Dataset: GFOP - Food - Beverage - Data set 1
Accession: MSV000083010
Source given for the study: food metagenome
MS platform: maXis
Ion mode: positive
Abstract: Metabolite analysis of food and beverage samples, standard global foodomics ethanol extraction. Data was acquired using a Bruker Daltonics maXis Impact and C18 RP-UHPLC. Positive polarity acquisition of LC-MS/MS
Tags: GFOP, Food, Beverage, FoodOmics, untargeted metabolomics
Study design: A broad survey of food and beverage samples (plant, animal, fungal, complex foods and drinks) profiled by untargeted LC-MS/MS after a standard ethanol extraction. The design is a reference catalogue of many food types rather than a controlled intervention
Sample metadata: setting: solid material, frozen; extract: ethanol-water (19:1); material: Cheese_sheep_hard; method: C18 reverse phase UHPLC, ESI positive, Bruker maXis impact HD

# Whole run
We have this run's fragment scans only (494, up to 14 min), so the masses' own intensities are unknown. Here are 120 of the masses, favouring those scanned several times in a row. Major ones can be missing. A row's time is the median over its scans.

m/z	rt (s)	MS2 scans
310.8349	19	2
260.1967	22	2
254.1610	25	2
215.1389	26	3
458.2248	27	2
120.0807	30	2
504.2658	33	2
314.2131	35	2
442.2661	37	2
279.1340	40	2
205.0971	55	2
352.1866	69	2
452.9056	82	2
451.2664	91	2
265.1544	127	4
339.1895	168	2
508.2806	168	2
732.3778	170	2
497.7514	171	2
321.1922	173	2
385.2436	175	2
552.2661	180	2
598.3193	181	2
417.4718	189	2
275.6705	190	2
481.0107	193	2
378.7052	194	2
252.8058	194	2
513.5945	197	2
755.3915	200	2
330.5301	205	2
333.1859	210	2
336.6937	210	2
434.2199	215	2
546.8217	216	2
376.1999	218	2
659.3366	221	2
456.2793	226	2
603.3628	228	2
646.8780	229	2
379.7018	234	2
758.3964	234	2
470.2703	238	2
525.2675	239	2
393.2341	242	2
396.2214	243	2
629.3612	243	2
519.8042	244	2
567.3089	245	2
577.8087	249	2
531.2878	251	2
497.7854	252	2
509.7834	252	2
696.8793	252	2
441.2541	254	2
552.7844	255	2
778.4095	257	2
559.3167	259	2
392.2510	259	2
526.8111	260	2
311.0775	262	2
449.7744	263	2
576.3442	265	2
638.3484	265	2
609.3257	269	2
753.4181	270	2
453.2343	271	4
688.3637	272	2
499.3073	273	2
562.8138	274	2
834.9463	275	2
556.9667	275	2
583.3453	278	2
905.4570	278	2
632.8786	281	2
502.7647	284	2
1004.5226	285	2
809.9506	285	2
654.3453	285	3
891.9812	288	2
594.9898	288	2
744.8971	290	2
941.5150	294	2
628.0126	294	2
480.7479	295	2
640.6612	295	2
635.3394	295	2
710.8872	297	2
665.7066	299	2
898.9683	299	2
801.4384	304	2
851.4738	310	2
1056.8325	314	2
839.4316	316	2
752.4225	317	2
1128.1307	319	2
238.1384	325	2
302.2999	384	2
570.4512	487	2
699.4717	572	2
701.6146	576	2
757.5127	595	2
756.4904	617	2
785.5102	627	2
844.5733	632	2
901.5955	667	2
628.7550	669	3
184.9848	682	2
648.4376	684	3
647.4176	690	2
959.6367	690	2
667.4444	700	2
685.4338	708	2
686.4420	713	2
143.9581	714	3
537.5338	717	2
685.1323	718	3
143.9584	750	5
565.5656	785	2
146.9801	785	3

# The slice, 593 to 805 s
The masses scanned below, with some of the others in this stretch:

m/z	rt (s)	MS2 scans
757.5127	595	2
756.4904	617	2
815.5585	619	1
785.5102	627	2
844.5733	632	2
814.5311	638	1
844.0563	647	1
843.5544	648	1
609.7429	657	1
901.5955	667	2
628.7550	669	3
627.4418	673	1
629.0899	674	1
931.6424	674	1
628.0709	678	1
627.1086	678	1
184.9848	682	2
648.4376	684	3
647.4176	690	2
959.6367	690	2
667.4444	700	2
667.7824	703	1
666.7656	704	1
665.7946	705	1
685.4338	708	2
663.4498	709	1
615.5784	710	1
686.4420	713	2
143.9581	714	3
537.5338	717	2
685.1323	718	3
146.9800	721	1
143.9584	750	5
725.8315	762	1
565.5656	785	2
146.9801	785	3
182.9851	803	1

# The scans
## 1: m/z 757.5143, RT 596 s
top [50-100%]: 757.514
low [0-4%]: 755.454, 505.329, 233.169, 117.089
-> Best ion formula, uncertain: C43H75NaO7P+. Another ion of the same compound would help confirm this.

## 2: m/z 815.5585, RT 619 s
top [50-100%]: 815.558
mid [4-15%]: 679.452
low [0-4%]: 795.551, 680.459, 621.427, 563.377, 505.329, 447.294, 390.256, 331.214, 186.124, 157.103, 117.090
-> Best ion formula, uncertain: C46H81NaO8P+. Another ion of the same compound would help confirm this.

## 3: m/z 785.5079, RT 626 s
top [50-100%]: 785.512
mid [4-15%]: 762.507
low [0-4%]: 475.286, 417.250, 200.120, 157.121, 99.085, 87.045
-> Composition C44H75NaO8P+; not identified further. Another ion of the same compound would help confirm this.

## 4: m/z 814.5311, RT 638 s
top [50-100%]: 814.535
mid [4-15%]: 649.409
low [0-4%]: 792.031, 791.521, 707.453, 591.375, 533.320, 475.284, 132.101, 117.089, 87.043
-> Best ion formula, uncertain: C45H78NNaO8P+. Another ion of the same compound would help confirm this. Estimated probability 0.71.
Annotated peaks:
- 132.101 C6H14NO2+
- 533.320 C25H51NaO8P+
- 591.375 C32H57NaO6P+
- 814.535 C45H78NNaO8P+ precursor

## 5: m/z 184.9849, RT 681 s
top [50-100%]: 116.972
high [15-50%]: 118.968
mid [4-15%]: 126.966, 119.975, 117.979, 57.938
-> Likely inorganic or metal-containing ion. Estimated probability 0.80.

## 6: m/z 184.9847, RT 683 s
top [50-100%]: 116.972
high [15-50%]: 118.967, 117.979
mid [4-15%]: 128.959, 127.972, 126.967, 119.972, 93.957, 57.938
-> Likely inorganic or metal-containing ion. Estimated probability 0.80.

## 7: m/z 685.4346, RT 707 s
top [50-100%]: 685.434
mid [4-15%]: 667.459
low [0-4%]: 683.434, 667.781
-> Composition C42H63NaO4P+; not identified further. Another ion of the same compound would help confirm this.

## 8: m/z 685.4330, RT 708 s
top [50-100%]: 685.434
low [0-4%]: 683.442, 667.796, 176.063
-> Best ion formula, uncertain: C42H63NaO4P+. Another ion of the same compound would help confirm this.

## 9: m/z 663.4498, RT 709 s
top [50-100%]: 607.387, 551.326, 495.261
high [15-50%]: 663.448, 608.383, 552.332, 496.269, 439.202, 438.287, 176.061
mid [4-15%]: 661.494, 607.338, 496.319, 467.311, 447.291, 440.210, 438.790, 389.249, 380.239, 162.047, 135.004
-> Likely Tris(2,4-di-tert-butylphenyl)phosphate, CC(C)(C)c1ccc(OP(=O)(Oc2ccc(C(C)(C)C)cc2C(C)(C)C)Oc2ccc(C(C)(C)C)cc2C(C)(C)C)c(C(C)(C)C)c1 (C42H63O4P, [M+H]+).

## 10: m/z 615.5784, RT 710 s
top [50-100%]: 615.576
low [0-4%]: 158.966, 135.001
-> Likely inorganic or metal-containing ion. This scan alone may not settle the call. Estimated probability 0.78.

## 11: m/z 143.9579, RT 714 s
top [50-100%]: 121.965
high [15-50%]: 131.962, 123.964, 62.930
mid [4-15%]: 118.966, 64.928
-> Likely inorganic or metal-containing ion. Estimated probability 0.80.

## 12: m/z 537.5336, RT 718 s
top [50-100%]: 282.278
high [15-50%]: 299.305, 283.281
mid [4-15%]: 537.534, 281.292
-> [M+H]+ of C34H68N2O2; a weak lead is N-[2-(hexadecanoylamino)ethyl]hexadecanamide, CCCCCCCCCCCCCCCC(=O)NCCNC(=O)CCCCCCCCCCCCCCC or something close to it. This scan alone may not settle the call. Estimated probability 0.58.
Annotated peaks:
- 282.278 C18H36NO+
- 299.305 C18H39N2O+
- 537.534 C34H69N2O2+ precursor

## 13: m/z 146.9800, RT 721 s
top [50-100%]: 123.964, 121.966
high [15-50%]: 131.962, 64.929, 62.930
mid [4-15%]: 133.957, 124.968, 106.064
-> Likely inorganic or metal-containing ion. Estimated probability 0.80.

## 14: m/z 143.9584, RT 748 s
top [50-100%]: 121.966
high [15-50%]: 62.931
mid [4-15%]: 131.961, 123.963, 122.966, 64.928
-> Likely inorganic or metal-containing ion. Estimated probability 0.80.

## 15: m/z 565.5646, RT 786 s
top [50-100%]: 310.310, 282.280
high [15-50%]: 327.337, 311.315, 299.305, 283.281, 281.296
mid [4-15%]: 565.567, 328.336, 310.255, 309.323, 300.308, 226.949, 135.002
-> [M+H]+ of C36H72N2O2; a weak lead is N-[2-(hexadecanoylamino)ethyl]octadecanamide, CCCCCCCCCCCCCCCCCC(=O)NCCNC(=O)CCCCCCCCCCCCCCC or something close to it. Estimated probability 0.63. Class: Fatty Acyls.
Annotated peaks:
- 281.296 C18H37N2+
- 282.280 C18H36NO+
- 299.305 C18H39N2O+
- 310.310 C20H40NO+
- 327.337 C20H43N2O+
- 565.567 C36H73N2O2+ precursor

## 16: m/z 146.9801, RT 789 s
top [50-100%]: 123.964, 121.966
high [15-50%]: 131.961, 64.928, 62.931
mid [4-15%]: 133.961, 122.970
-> Likely inorganic or metal-containing ion. Estimated probability 0.80.

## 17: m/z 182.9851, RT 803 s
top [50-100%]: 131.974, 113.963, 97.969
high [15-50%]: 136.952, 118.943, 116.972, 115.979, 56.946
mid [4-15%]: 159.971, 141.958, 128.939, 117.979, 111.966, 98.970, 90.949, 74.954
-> Likely inorganic or metal-containing ion. Estimated probability 0.80.

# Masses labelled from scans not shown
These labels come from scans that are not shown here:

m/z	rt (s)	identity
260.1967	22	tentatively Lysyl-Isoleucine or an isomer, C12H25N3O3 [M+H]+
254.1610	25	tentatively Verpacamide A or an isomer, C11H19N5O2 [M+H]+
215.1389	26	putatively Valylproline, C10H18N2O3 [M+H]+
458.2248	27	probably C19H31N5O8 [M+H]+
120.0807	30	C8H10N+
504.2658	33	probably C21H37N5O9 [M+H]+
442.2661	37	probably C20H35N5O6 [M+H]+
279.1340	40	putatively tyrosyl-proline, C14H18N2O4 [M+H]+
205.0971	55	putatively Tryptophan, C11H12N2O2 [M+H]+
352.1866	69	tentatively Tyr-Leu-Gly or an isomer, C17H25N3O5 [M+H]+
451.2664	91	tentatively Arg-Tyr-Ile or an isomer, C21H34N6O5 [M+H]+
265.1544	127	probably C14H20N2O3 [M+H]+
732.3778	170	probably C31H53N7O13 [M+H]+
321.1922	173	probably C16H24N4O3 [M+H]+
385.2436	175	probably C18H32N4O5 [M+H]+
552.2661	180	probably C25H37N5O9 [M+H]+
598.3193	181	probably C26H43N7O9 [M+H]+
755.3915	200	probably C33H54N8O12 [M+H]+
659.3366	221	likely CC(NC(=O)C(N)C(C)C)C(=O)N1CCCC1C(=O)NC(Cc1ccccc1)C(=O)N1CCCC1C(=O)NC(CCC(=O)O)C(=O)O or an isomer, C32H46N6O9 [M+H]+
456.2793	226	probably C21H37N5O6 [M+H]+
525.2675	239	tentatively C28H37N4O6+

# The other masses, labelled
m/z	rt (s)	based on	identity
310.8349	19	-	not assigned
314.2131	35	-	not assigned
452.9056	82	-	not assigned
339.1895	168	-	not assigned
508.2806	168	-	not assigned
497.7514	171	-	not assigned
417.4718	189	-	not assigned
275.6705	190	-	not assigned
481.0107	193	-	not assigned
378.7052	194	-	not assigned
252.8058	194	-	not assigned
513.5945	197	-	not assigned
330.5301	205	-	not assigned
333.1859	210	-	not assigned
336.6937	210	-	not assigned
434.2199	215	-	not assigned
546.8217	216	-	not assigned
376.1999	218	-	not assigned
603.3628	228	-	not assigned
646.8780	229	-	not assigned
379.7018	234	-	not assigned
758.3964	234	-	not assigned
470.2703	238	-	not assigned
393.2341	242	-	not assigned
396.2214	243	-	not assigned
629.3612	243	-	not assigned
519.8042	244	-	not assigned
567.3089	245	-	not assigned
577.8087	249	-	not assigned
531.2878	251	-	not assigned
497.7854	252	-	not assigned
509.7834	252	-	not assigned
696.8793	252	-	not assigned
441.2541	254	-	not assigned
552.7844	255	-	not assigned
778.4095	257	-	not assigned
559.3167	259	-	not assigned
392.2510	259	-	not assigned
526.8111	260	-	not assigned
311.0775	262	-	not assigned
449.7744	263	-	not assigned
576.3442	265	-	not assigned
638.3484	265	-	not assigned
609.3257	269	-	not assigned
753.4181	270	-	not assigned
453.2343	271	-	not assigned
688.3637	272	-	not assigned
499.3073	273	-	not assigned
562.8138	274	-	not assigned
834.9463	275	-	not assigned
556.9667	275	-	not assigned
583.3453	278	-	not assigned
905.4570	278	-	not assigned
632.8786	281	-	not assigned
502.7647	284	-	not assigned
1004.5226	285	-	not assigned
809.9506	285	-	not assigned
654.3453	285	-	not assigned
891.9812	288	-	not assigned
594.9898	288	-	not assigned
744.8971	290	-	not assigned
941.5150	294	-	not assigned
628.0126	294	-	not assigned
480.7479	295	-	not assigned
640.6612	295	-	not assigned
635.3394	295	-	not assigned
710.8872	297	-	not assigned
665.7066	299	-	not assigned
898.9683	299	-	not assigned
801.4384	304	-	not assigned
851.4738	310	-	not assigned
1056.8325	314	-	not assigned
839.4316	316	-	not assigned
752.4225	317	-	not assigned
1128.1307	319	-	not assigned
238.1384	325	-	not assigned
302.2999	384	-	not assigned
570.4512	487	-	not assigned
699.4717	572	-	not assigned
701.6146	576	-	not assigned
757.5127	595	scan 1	tentatively C43H75NaO7P+
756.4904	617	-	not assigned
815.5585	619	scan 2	tentatively C46H81NaO8P+
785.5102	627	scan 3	probably C44H75NaO8P+
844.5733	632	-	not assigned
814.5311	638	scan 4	tentatively C45H78NNaO8P+
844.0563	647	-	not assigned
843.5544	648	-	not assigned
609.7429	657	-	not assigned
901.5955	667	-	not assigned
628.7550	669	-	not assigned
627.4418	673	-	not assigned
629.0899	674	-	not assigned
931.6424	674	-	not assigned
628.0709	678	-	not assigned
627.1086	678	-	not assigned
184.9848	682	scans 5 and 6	probably an inorganic or metal-containing ion
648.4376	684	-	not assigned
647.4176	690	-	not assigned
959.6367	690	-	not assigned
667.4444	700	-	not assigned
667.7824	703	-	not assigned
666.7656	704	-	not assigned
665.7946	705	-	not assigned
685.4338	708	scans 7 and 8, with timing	probably [M+Na]+ of the molecule that gives 663.4498 (likely Tris(2,4-di-tert-butylphenyl)phosphate), usually a lab contaminant
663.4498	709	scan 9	likely Tris(2,4-di-tert-butylphenyl)phosphate, C42H63O4P [M+H]+, usually a lab contaminant
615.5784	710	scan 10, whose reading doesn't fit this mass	not assigned
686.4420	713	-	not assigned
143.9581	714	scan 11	probably an inorganic or metal-containing ion
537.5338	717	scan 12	tentatively N-[2-(hexadecanoylamino)ethyl]hexadecanamide or an isomer, C34H68N2O2 [M+H]+, usually a lab contaminant
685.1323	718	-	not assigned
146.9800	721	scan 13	probably an inorganic or metal-containing ion
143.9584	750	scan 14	probably an inorganic or metal-containing ion
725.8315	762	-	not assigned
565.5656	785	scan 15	tentatively N-[2-(hexadecanoylamino)ethyl]octadecanamide or an isomer, C36H72N2O2 [M+H]+, usually a lab contaminant
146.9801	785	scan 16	probably an inorganic or metal-containing ion
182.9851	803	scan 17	probably an inorganic or metal-containing ion

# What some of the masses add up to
- At 709 s, 2 masses probably come from one molecule, likely Tris(2,4-di-tert-butylphenyl)phosphate (C42H63O4P), usually a lab contaminant: 663.4498 [M+H]+ and 685.4338 [M+Na]+.